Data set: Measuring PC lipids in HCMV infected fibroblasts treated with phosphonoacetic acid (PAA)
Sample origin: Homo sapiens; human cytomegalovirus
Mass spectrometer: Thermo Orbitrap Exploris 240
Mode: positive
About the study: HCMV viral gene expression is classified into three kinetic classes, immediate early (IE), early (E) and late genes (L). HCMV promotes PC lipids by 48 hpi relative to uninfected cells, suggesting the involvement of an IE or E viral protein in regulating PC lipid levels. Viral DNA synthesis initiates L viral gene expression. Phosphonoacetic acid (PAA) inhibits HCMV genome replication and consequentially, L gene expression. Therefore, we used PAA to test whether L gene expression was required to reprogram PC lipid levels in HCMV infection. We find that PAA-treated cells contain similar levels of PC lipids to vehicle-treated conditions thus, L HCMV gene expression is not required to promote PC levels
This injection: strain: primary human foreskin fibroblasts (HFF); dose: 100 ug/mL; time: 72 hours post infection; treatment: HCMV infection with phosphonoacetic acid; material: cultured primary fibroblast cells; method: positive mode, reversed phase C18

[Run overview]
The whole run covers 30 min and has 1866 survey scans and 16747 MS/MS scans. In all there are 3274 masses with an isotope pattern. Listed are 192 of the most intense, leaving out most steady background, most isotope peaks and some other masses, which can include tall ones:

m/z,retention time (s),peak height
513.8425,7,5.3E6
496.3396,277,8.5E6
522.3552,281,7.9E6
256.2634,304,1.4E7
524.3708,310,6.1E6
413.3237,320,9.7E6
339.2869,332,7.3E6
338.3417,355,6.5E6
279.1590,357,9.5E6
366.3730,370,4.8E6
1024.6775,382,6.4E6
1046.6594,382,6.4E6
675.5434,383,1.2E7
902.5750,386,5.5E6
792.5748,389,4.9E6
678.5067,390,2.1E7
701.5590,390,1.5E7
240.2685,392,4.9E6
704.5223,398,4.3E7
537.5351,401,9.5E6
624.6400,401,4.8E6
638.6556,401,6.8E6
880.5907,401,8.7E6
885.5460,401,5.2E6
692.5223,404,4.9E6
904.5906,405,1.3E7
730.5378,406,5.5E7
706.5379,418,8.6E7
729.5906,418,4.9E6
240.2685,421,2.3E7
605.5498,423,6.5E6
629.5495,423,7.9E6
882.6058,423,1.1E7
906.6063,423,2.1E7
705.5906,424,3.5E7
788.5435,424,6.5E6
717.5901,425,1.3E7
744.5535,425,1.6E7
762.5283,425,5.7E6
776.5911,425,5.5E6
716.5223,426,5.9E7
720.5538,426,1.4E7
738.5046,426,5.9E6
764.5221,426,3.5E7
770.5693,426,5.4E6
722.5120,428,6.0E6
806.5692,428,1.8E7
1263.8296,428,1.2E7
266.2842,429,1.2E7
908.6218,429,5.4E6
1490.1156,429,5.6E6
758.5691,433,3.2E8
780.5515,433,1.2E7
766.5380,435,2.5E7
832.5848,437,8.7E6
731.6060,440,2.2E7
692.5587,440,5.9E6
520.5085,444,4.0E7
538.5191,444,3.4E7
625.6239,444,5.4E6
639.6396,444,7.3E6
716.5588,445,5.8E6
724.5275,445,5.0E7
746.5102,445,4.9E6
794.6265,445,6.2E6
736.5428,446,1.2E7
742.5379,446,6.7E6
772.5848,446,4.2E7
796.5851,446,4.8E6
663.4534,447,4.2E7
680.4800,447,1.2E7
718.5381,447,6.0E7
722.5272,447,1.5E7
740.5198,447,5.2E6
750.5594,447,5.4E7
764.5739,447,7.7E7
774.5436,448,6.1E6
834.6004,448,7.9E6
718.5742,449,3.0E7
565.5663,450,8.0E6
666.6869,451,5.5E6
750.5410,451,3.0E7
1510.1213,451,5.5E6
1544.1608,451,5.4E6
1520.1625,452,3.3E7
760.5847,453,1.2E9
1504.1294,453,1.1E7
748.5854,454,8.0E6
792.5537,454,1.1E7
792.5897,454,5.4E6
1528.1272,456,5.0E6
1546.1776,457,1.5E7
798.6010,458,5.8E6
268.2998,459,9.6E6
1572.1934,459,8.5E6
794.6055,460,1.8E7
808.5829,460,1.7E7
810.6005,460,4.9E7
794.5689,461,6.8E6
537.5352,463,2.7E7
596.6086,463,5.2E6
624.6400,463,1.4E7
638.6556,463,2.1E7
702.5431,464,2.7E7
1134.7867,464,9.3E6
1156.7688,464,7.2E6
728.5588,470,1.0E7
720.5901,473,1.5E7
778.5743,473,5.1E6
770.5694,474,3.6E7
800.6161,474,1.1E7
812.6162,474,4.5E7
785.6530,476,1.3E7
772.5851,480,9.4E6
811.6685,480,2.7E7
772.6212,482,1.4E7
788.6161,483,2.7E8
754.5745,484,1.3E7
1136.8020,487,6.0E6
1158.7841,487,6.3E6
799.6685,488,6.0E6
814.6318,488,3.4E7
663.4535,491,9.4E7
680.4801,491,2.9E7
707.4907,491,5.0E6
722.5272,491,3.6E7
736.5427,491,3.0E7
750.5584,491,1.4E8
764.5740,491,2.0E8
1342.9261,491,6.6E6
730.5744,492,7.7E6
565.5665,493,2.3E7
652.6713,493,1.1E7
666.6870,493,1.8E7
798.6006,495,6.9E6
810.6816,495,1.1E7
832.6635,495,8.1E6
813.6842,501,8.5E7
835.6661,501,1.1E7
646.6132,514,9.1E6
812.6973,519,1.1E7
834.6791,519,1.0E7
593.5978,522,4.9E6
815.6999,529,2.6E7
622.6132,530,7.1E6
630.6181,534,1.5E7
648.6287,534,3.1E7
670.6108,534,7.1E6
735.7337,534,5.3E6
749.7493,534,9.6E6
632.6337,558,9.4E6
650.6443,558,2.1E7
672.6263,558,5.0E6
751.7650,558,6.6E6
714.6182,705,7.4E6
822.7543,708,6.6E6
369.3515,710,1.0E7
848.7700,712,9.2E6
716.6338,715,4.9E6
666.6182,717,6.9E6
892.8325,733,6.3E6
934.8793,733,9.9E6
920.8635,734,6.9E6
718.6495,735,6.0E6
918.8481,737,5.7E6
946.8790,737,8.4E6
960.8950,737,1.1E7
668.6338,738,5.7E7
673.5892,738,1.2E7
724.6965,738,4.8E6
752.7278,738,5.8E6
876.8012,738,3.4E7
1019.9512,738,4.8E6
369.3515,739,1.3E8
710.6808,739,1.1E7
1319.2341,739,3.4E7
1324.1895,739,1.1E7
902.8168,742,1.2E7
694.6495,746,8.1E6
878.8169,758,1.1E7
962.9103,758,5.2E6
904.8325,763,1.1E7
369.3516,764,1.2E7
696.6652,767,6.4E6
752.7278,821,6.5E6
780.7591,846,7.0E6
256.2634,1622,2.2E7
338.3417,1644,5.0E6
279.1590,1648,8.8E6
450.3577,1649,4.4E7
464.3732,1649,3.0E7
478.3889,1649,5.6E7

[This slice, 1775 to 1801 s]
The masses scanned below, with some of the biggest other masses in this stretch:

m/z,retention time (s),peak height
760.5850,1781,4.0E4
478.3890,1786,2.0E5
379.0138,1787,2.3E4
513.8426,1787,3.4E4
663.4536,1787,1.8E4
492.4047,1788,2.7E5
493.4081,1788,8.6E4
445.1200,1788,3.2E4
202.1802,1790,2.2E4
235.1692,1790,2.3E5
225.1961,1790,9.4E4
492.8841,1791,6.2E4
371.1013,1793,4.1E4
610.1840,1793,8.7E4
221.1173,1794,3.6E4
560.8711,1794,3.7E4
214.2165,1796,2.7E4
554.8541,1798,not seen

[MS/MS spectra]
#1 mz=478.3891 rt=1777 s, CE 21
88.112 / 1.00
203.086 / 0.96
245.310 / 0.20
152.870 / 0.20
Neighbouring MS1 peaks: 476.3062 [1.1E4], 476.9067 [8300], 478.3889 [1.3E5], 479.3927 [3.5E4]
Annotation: Tentative composition C29H52NO4+.

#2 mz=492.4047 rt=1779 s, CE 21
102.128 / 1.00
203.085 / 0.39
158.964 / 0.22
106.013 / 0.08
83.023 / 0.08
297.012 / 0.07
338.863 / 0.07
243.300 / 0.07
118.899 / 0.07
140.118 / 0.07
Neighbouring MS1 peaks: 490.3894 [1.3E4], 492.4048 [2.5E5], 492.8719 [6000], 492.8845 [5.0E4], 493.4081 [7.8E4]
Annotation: Tentative composition C30H54NO4+. A better scan would help confirm this. Estimated probability 0.79.
Assigned peaks: m/z 102.128 C6H16N+; m/z 106.013 C2H4NO4+

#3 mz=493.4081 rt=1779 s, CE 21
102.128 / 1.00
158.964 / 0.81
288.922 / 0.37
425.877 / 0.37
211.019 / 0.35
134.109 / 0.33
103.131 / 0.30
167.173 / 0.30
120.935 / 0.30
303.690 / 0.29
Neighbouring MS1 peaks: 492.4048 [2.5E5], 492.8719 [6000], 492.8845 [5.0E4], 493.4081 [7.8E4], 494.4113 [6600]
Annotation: Tentative composition C30H54NO4+. What was isolated is the M+1 isotope of that ion.

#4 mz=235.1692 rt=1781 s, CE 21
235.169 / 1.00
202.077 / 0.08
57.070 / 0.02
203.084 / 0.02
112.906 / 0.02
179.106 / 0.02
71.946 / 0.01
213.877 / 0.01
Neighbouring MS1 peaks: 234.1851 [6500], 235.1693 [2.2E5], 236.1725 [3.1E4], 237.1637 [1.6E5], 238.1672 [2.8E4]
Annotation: Tentative composition C15H23O2+.

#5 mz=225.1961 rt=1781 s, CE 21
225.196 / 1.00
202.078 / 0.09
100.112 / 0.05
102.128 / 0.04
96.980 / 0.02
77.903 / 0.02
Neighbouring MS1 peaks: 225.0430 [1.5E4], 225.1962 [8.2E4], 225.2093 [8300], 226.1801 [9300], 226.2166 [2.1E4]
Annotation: Tentative composition C13H25N2O+.

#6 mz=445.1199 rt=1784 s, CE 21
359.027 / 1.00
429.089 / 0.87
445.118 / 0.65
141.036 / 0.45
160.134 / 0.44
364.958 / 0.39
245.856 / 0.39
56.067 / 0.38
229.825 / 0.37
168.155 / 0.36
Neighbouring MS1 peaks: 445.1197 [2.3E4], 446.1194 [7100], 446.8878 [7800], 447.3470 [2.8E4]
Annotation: Likely siloxane background ion. A better scan would help confirm this. Estimated probability 0.93.

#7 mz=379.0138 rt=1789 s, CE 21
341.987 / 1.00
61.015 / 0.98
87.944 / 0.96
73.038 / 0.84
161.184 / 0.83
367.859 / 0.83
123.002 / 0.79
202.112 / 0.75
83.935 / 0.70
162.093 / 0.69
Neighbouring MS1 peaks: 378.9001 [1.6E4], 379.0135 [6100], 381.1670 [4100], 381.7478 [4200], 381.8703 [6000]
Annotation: Likely inorganic or metal-containing ion. A better scan would help confirm this. Estimated probability 0.78. The spectrum may be mixed.

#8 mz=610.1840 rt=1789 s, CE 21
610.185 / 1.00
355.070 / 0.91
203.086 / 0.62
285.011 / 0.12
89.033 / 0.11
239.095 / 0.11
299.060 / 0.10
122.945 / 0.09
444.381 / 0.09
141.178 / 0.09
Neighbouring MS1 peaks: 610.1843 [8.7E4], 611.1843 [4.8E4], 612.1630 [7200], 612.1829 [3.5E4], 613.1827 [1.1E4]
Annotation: Likely siloxane background ion. Estimated probability 0.95.

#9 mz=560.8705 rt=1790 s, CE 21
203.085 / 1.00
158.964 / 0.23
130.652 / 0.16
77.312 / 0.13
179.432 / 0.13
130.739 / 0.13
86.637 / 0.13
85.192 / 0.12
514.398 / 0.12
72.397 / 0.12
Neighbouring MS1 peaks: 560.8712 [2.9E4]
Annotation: Tentative composition C20H11BrKO8S2+. A better scan would help confirm this.

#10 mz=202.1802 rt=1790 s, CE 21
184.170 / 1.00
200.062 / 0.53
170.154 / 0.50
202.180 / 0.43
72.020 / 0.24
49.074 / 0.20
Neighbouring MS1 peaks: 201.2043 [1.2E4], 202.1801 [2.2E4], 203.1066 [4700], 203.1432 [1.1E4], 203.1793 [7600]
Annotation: Likely formula C11H23NO2 ([M+H]+, ion C11H24NO2+). Estimated probability 0.72.
Ranked candidates for C11H23NO2 [M+H]+: 11-aminoundecanoicacid, NCCCCCCCCCCC(=O)O: 0.30; something else: 0.70
Assigned peaks: m/z 170.154 C10H20NO+ (loss of CH4O); m/z 184.170 C11H22NO+ (loss of H2O); m/z 202.180 precursor

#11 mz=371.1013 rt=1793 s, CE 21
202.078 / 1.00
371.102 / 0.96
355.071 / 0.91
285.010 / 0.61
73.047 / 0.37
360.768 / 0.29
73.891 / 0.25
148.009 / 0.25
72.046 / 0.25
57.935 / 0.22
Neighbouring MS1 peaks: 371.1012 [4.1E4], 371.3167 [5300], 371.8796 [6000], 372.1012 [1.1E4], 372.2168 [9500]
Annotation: Likely siloxane background ion. A better scan would help confirm this. Estimated probability 0.93.

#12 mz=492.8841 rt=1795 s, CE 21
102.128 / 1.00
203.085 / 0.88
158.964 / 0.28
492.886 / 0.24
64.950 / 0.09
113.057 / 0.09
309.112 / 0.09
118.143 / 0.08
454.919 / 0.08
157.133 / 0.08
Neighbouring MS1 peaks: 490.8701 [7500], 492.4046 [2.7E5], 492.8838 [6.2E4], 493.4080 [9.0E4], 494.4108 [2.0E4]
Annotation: Not annotated. The spectrum may be mixed.

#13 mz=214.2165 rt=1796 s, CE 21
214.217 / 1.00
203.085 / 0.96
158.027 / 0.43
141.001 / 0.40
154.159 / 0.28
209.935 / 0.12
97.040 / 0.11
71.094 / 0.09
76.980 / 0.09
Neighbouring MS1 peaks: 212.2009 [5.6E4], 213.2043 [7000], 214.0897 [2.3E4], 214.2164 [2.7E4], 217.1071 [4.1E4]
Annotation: Tentative composition C13H28NO+. This spectrum alone may not be enough to confirm it.

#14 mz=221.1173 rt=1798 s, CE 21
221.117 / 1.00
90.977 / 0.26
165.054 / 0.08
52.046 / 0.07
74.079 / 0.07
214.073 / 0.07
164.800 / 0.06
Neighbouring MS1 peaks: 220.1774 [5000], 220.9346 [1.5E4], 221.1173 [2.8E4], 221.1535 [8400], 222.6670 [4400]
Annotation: Tentative composition C13H17O3+. A better scan would help confirm this.

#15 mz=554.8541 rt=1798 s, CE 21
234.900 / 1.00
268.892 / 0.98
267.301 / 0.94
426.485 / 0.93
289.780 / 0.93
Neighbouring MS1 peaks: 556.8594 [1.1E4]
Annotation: Likely inorganic or metal-containing ion. Estimated probability 0.65.

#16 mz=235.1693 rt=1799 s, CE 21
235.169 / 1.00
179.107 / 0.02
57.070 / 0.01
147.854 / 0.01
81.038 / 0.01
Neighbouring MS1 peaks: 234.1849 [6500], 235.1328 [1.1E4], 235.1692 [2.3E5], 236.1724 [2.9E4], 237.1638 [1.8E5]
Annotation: [M+H]+ of C15H22O2; a weak lead is 3,5-Ditert-butyl-4-hydroxybenzaldehyde, CC(C)(C)c1cc(C=O)cc(C(C)(C)C)c1O or something close to it. Estimated probability 0.52.
Ranked candidates for C15H22O2 [M+H]+: 3,5-Ditert-butyl-4-hydroxybenzaldehyde, CC(C)(C)c1cc(C=O)cc(C(C)(C)C)c1O: 0.36; 3,5-Di-tert-butylsalicylaldehyde, CC(C)(C)c1cc(C=O)c(O)c(C(C)(C)C)c1: 0.10; 6-tert-butyl-2,2-dimethyl-3,4-dihydrochromen-7-ol, CC1(C)CCc2cc(C(C)(C)C)c(O)cc2O1: 0.03; something else: 0.51
Assigned peaks: m/z 57.070 C4H9+ (loss of C11H14O2); m/z 179.107 C11H15O2+ (loss of C4H8); m/z 235.169 precursor

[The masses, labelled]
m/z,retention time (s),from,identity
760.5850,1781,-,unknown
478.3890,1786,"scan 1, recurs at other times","tentatively C29H52NO4+ (perhaps background, or a peak's tail)"
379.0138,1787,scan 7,probably an inorganic or metal-containing ion
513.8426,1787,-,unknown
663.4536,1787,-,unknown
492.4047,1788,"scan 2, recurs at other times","tentatively C30H54NO4+ (perhaps background, or a peak's tail)"
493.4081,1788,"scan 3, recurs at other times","perhaps an isotope peak of C30H54NO4+ (perhaps background, or a peak's tail)"
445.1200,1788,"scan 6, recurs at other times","probably a siloxane background ion (perhaps background, or a peak's tail)"
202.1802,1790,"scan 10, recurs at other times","probably C11H23NO2 [M+H]+ (perhaps background, or a peak's tail)"
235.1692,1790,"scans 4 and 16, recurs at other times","tentatively 3,5-Ditert-butyl-4-hydroxybenzaldehyde or an isomer, C15H22O2 [M+H]+, usually a lab contaminant (perhaps background, or a peak's tail)"
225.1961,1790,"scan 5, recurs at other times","tentatively C13H25N2O+ (perhaps background, or a peak's tail)"
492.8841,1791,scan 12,unknown
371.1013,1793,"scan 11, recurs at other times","probably a siloxane background ion (perhaps background, or a peak's tail)"
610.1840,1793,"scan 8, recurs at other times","probably a siloxane background ion (perhaps background, or a peak's tail)"
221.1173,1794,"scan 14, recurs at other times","tentatively C13H17O3+ (perhaps background, or a peak's tail)"
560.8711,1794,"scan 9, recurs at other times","tentatively C20H11BrKO8S2+ (perhaps background, or a peak's tail)"
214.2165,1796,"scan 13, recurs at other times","tentatively C13H28NO+ (perhaps background, or a peak's tail)"
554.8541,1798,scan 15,"probably an inorganic or metal-containing ion (not in the survey scan, so doubtful)"